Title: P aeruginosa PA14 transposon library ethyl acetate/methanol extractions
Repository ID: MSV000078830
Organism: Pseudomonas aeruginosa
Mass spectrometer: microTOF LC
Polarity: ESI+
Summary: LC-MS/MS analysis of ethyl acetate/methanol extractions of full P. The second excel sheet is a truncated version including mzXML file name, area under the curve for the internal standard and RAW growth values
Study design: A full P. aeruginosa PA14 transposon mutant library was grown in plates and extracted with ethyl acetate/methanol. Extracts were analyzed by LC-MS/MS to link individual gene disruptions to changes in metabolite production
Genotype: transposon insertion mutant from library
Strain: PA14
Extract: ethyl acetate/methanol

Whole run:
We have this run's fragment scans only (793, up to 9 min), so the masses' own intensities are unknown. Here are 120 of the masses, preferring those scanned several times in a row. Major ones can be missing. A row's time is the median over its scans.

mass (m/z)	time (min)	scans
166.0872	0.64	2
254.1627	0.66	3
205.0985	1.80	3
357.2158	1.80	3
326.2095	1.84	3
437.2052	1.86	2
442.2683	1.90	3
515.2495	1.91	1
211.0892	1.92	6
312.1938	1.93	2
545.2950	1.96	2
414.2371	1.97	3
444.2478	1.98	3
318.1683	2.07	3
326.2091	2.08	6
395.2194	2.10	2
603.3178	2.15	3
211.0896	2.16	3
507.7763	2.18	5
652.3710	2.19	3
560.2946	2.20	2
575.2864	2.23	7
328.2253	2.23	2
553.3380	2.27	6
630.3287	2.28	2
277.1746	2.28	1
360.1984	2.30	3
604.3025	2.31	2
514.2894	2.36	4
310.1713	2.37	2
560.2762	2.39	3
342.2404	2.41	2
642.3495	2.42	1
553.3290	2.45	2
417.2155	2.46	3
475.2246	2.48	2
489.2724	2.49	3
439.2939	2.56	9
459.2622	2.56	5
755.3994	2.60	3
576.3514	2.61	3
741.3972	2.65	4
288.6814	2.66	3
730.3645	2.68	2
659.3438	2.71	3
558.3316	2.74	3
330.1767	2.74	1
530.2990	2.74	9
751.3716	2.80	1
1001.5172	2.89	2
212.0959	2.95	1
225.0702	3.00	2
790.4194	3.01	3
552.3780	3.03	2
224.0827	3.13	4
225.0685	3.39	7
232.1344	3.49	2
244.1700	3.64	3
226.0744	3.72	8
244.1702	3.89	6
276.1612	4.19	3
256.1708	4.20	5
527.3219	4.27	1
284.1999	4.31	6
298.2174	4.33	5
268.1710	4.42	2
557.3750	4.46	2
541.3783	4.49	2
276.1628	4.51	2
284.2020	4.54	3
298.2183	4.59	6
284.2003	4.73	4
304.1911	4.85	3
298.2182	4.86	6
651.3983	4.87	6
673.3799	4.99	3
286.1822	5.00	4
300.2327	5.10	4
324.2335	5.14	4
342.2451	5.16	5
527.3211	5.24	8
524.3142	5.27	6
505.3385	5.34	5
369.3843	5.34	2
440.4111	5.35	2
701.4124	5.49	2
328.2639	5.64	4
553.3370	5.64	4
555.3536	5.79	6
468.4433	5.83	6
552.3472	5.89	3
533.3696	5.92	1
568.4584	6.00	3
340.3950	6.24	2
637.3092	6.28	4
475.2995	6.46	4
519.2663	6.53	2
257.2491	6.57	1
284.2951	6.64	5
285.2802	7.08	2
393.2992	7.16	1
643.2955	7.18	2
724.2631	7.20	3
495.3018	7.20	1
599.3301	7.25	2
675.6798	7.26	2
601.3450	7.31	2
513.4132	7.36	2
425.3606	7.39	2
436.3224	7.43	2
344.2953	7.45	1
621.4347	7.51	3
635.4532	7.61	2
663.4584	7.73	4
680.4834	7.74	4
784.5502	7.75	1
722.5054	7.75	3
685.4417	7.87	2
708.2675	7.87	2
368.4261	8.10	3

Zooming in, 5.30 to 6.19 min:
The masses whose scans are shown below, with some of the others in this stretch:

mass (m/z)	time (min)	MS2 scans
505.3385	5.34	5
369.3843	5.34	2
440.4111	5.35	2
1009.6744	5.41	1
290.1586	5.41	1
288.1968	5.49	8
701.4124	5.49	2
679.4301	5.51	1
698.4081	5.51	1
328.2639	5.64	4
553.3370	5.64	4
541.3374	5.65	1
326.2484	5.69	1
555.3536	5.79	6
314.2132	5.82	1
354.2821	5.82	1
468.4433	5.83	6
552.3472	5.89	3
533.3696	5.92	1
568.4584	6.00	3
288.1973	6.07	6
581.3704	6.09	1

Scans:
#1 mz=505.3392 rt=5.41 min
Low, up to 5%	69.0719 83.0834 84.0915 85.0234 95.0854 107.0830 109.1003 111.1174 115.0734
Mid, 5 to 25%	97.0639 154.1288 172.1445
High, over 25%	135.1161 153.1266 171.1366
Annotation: Likely Rha-C10-C10, CCCCCCCC(CC(=O)O)OC(=O)CC(CCCCCCC)OC1OC(C)C(O)C(O)C1O or a close isomer (C26H48O9, [M+H]+). Confidence 0.79. Likely class: Fatty Acyls.
Fragment ions: 95.0854: C7H11+; 97.0639: C6H9O+; 111.1174: C8H15+; 135.1161: C10H15+; 153.1266: C10H17O+; 171.1366: C10H19O2+

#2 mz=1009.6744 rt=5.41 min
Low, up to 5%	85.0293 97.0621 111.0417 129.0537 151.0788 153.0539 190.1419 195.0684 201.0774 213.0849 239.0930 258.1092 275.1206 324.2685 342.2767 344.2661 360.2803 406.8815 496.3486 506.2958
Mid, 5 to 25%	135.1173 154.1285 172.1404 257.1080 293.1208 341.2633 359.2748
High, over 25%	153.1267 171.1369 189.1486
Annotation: Comes out with scan 1, and the two masses fit one molecule, C26H48O9, as [M+H]+ there and [2M+H]+ here. [2M+H]+ of C26H48O9; a weak lead is Rha-C10-C10, CCCCCCCC(CC(=O)O)OC(=O)CC(CCCCCCC)OC1OC(C)C(O)C(O)C1O or something close to it. Confidence 0.69. Likely class: Fatty Acyls. This ion alone may not settle the call.
Fragment ions: 129.0537: C6H9O3+; 135.1173: C10H15+; 153.0539: C8H9O3+; 153.1267: C10H17O+; 171.1369: C10H19O2+; 189.1486: C10H21O3+; 293.1208: C12H21O8+

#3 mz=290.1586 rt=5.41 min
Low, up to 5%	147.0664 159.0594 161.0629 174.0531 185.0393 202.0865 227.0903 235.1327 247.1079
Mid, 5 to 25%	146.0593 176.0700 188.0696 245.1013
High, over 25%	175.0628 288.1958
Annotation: Best ion formula, uncertain: C14H20N5O2+. Some main peaks are unassigned, so the spectrum may be mixed.

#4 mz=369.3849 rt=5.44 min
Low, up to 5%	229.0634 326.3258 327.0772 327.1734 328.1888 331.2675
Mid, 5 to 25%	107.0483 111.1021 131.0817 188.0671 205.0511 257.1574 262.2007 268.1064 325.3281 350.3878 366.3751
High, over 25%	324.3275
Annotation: Likely Stearamidopropyl dimethylamine, CCCCCCCCCCCCCCCCCC(=O)NCCCN(C)C or a close isomer (C23H48N2O, [M+H]+). This scan alone may not settle the call. Confidence 0.72.
Fragment ions: 324.3275: C21H42NO+

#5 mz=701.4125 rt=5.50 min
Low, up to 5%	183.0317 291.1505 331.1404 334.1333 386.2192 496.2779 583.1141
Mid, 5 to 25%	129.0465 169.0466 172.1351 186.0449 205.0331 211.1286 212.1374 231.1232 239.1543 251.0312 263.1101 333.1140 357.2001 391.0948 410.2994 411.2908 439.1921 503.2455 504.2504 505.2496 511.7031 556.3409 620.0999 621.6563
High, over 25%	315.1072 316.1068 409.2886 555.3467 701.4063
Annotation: Likely formula C34H62O13 ([M+Na]+, ion C34H62NaO13+). Confidence 0.92. Likely class: Fatty Acyls.
Fragment ions: 169.0466: C6H10NaO4+; 211.1286: C10H20NaO3+; 231.1232: C11H19O5+; 331.1404: C15H23O8+; 409.2886: C22H42NaO5+; 439.1921: C20H32NaO9+; 555.3467: C28H52NaO9+; 701.4063: precursor

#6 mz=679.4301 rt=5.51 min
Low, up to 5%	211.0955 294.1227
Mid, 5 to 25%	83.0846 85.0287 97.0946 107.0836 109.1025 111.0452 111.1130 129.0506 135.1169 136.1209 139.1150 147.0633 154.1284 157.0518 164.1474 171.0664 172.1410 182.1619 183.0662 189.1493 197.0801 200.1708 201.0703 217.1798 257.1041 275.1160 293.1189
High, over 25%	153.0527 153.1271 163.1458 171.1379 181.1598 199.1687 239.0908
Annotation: Comes out with scan 5, and the two masses fit one molecule, C34H62O13, as [M+Na]+ there and [M+H]+ here. [M+H]+ of C34H62O13; a weak lead is CCCCCCCCCC(CC(=O)OC(CCCCCCC)CC(=O)O)OC1OC(C)C(O)C(O)C1OC1OC(C)C(O)C(O)C1O or something close to it. Confidence 0.52. Likely class: Fatty Acyls.
Ranked candidates for C34H62O13 [M+H]+: CCCCCCCCCC(CC(=O)OC(CCCCCCC)CC(=O)O)OC1OC(C)C(O)C(O)C1OC1OC(C)C(O)C(O)C1O, p=0.18; CCCCCCCCCC(CC(=O)O)OC(=O)CC(CCCCCCC)OC1OC(C)C(O)C(O)C1OC1OC(C)C(O)C(O)C1O, p=0.14; not listed, p=0.68
Fragment ions: 83.0846: C6H11+; 85.0287: C4H5O2+; 107.0836: C8H11+; 109.1025: C8H13+; 111.0452: C6H7O2+; 135.1169: C10H15+; 147.0633: C6H11O4+; 153.1271: C10H17O+; 171.0664: C8H11O4+; 171.1379: C10H19O2+; 181.1598: C12H21O+; 183.0662: C9H11O4+; 189.1493: C10H21O3+; 197.0801: C10H13O4+; 199.1687: C12H23O2+; 201.0703: C16H9+; 211.0955: C11H15O4+; 217.1798: C12H25O3+; 239.0908: C12H15O5+; 257.1041: C12H17O6+; 293.1189: C19H17O3+

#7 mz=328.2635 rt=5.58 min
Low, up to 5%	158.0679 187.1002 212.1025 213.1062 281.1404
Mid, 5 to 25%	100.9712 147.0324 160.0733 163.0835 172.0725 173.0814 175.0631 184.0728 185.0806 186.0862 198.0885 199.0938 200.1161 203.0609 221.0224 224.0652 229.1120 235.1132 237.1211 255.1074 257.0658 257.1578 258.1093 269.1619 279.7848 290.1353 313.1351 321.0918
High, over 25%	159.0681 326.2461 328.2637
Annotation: Best ion formula, uncertain: C22H34NO+.

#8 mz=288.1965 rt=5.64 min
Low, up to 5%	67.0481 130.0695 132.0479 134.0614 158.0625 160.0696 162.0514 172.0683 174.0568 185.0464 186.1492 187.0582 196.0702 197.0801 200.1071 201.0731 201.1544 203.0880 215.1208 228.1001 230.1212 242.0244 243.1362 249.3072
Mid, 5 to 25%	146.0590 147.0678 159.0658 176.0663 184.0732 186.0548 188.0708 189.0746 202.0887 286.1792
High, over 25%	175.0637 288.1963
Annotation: Ion formula C18H26NO2+; adduct and structure open.

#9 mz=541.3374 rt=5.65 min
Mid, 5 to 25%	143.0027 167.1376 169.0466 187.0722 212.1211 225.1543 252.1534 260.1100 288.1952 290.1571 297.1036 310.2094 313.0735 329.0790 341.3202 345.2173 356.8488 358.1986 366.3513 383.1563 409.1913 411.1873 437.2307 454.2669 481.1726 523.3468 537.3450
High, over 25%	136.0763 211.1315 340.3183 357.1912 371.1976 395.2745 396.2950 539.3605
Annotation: Ion formula C27H50NaO9+; adduct and structure open. This scan alone may not settle the call.

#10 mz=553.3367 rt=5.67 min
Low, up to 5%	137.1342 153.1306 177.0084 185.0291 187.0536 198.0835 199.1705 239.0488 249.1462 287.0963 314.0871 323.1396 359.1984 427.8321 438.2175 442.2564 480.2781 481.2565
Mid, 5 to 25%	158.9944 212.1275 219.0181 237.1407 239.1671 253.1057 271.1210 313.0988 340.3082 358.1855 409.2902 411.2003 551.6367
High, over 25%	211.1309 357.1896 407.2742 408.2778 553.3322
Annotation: Likely formula C28H50O9 ([M+Na]+, ion C28H50NaO9+). Confidence 0.91. Likely class: Fatty Acyls. This scan alone may not settle the call.
Ranked candidates for C28H50O9 [M+Na]+: CCCCCCC=CCC(CC(=O)OC(CCCCCCC)CC(=O)O)OC1OC(C)C(O)C(O)C1O, p=0.18; CCCCCCCC=CC(CC(=O)O)OC(=O)CC(CCCCCCC)OC1OC(C)C(O)C(O)C1O (in silico), p=0.06; not listed, p=0.76
Fragment ions: 137.1342: C10H17+; 185.0291: C4H9O8+; 199.1705: C12H23O2+; 407.2742: C22H40NaO5+; 411.2003: C19H32NaO8+; 553.3322: precursor

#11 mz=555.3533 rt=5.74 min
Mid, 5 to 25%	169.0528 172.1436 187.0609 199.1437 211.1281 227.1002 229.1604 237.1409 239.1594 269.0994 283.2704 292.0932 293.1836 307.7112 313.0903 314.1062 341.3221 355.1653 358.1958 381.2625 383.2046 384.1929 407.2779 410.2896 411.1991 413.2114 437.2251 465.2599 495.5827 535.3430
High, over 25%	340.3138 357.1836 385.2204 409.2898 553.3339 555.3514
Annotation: Likely formula C28H52O9 ([M+Na]+, ion C28H52NaO9+). This scan alone may not settle the call. Confidence 0.76.
Ranked candidates for C28H52O9 [M+Na]+: CCCCCCCCCC(CC(=O)O)OC(=O)CC(CCCCCCC)OC1OC(C)C(O)C(O)C1O, p=0.30; CCCCCCCCCC(CC(=O)OC(CCCCCCC)CC(=O)O)OC1OC(C)C(O)C(O)C1O, p=0.10; not listed, p=0.60
Fragment ions: 187.0609: C8H11O5+; 211.1281: C10H20NaO3+; 229.1604: C16H21O+; 239.1594: C12H24NaO3+; 313.0903: C12H18NaO8+; 341.3221: C25H41+; 383.2046: C18H32NaO7+; 407.2779: C22H40NaO5+; 409.2898: C22H42NaO5+; 411.1991: C19H32NaO8+; 413.2114: C19H34NaO8+; 555.3514: precursor

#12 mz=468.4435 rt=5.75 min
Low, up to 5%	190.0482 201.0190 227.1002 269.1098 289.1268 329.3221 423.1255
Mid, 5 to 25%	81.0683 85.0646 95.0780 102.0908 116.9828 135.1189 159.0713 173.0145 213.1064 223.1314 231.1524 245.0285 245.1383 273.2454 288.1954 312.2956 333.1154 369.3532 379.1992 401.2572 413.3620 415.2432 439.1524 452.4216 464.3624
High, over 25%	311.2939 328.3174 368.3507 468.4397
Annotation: [M+H]+ of C29H57NO3; a weak lead is CCCCCCCCCCCCCCCCCC(=O)OCCN1C(C)(C)CC(O)CC1(C)C or something close to it. Confidence 0.58. Likely class: Fatty Acyls.
Fragment ions: 81.0683: C6H9+; 85.0646: C5H9O+; 102.0908: C5H12NO+; 273.2454: C16H33O3+; 311.2939: C20H39O2+; 328.3174: C20H42NO2+; 368.3507: C23H46NO2+; 468.4397: precursor

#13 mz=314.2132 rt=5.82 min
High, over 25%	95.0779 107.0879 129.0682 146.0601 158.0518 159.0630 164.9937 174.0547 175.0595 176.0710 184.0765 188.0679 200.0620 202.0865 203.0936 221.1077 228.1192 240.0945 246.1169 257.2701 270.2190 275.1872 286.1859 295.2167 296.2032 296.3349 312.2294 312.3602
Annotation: Best ion formula, uncertain: C20H28NO2+. This scan alone may not settle the call.

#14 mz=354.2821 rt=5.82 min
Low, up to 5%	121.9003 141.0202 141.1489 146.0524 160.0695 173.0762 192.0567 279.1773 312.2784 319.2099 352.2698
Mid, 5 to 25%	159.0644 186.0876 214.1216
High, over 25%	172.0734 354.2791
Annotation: Best ion formula, uncertain: C24H36NO+. This scan alone may not settle the call.

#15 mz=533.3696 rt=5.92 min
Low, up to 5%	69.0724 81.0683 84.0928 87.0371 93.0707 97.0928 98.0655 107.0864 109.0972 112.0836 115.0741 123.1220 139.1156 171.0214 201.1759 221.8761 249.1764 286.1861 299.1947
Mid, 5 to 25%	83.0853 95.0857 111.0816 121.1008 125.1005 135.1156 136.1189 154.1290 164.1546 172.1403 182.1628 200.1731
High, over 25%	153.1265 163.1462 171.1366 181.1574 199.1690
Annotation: [M+H]+ of C28H52O9; a weak lead is CCCCCCCCCC(CC(=O)OC(CCCCCCC)CC(=O)O)OC1OC(C)C(O)C(O)C1O or something close to it. Confidence 0.52. Likely class: Fatty Acyls.
Ranked candidates for C28H52O9 [M+H]+: CCCCCCCCCC(CC(=O)OC(CCCCCCC)CC(=O)O)OC1OC(C)C(O)C(O)C1O, p=0.26; CCCCCCCCCC(CC(=O)O)OC(=O)CC(CCCCCCC)OC1OC(C)C(O)C(O)C1O, p=0.18; not listed, p=0.56
Fragment ions: 83.0853: C6H11+; 95.0857: C7H11+; 111.0816: C7H11O+; 115.0741: C6H11O2+; 121.1008: C9H13+; 135.1156: C10H15+; 153.1265: C10H17O+; 163.1462: C12H19+; 171.1366: C10H19O2+; 181.1574: C12H21O+; 199.1690: C12H23O2+

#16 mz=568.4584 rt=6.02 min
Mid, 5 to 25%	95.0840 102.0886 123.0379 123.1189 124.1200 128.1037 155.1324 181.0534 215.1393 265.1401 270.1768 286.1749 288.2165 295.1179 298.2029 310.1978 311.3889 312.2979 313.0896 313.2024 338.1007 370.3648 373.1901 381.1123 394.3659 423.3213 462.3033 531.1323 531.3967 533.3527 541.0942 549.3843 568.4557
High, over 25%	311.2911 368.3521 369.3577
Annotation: Likely formula C33H61NO6 ([M+H]+, ion C33H62NO6+). This scan alone may not settle the call. Confidence 0.82.
Ranked candidates for C33H61NO6 [M+H]+: CCCCCCCCCCCCCCCCCC(=O)OCCN1C(C)(C)CC(OC(=O)CCC(=O)O)CC1(C)C (in silico), p=0.18; not listed, p=0.82
Fragment ions: 95.0840: C7H11+; 288.2165: C15H30NO4+; 298.2029: C16H28NO4+; 310.1978: C17H28NO4+; 311.2911: C20H39O2+; 313.2024: C17H29O5+; 368.3521: C23H46NO2+; 370.3648: C23H48NO2+; 394.3659: C25H48NO2+; 568.4557: precursor

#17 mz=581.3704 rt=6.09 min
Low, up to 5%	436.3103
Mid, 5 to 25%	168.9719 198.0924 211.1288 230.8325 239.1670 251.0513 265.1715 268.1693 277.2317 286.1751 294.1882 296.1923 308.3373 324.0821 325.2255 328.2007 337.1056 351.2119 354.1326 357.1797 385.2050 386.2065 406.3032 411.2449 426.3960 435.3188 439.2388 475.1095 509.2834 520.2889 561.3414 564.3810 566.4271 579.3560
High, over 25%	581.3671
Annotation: Ion formula C30H54NaO9+; adduct and structure open. This scan alone may not settle the call.

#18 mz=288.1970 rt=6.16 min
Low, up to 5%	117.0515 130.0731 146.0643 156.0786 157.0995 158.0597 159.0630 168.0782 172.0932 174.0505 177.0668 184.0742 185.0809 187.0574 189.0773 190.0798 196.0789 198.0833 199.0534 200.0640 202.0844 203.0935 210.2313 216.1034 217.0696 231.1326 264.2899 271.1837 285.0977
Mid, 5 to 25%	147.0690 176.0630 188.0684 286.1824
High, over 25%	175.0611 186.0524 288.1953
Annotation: Ion formula C18H26NO2+; adduct and structure open.

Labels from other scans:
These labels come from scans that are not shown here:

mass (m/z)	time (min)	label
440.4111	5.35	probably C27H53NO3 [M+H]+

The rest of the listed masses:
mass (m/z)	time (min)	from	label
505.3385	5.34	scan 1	likely Rha-C10-C10 or an isomer, C26H48O9 [M+H]+
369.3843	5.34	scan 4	likely Stearamidopropyl dimethylamine or an isomer, C23H48N2O [M+H]+, usually a lab contaminant
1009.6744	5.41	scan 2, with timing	probably [2M+H]+ of the molecule that gives 505.3385 (likely Rha-C10-C10 or an isomer)
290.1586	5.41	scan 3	tentatively C14H20N5O2+ (the spectrum may be mixed)
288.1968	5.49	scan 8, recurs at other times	probably C18H26NO2+ (perhaps background, or a peak's tail)
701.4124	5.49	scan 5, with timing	probably [M+Na]+ of the molecule that gives 679.4301 (C34H62O13)
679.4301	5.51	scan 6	tentatively CCCCCCCCCC(CC(=O)OC(CCCCCCC)CC(=O)O)OC1OC(C)C(O)C(O)C1OC1OC(C)C(O)C(O)C1O or an isomer, C34H62O13 [M+H]+
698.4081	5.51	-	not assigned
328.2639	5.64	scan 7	tentatively C22H34NO+
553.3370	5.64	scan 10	probably C28H50O9 [M+Na]+
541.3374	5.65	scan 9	probably C27H50NaO9+
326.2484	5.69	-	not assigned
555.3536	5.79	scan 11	probably C28H52O9 [M+Na]+
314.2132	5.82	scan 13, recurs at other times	tentatively C20H28NO2+ (perhaps background, or a peak's tail)
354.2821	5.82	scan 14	tentatively C24H36NO+
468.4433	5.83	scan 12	tentatively CCCCCCCCCCCCCCCCCC(=O)OCCN1C(C)(C)CC(O)CC1(C)C or an isomer, C29H57NO3 [M+H]+, usually a lab contaminant
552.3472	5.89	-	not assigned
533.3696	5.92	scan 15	tentatively CCCCCCCCCC(CC(=O)OC(CCCCCCC)CC(=O)O)OC1OC(C)C(O)C(O)C1O or an isomer, C28H52O9 [M+H]+
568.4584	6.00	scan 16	probably C33H61NO6 [M+H]+
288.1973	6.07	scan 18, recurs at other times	probably C18H26NO2+ (perhaps background, or a peak's tail)
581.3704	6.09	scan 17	probably C30H54NaO9+

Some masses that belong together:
- At 5.34 min, 2 masses probably come from one molecule, likely Rha-C10-C10 or an isomer (C26H48O9): 505.3385 [M+H]+ and 1009.6744 [2M+H]+.
- At 5.51 min, 2 masses probably come from one molecule, tentatively CCCCCCCCCC(CC(=O)OC(CCCCCCC)CC(=O)O)OC1OC(C)C(O)C(O)C1OC1OC(C)C(O)C(O)C1O or an isomer (C34H62O13): 679.4301 [M+H]+ and 701.4124 [M+Na]+.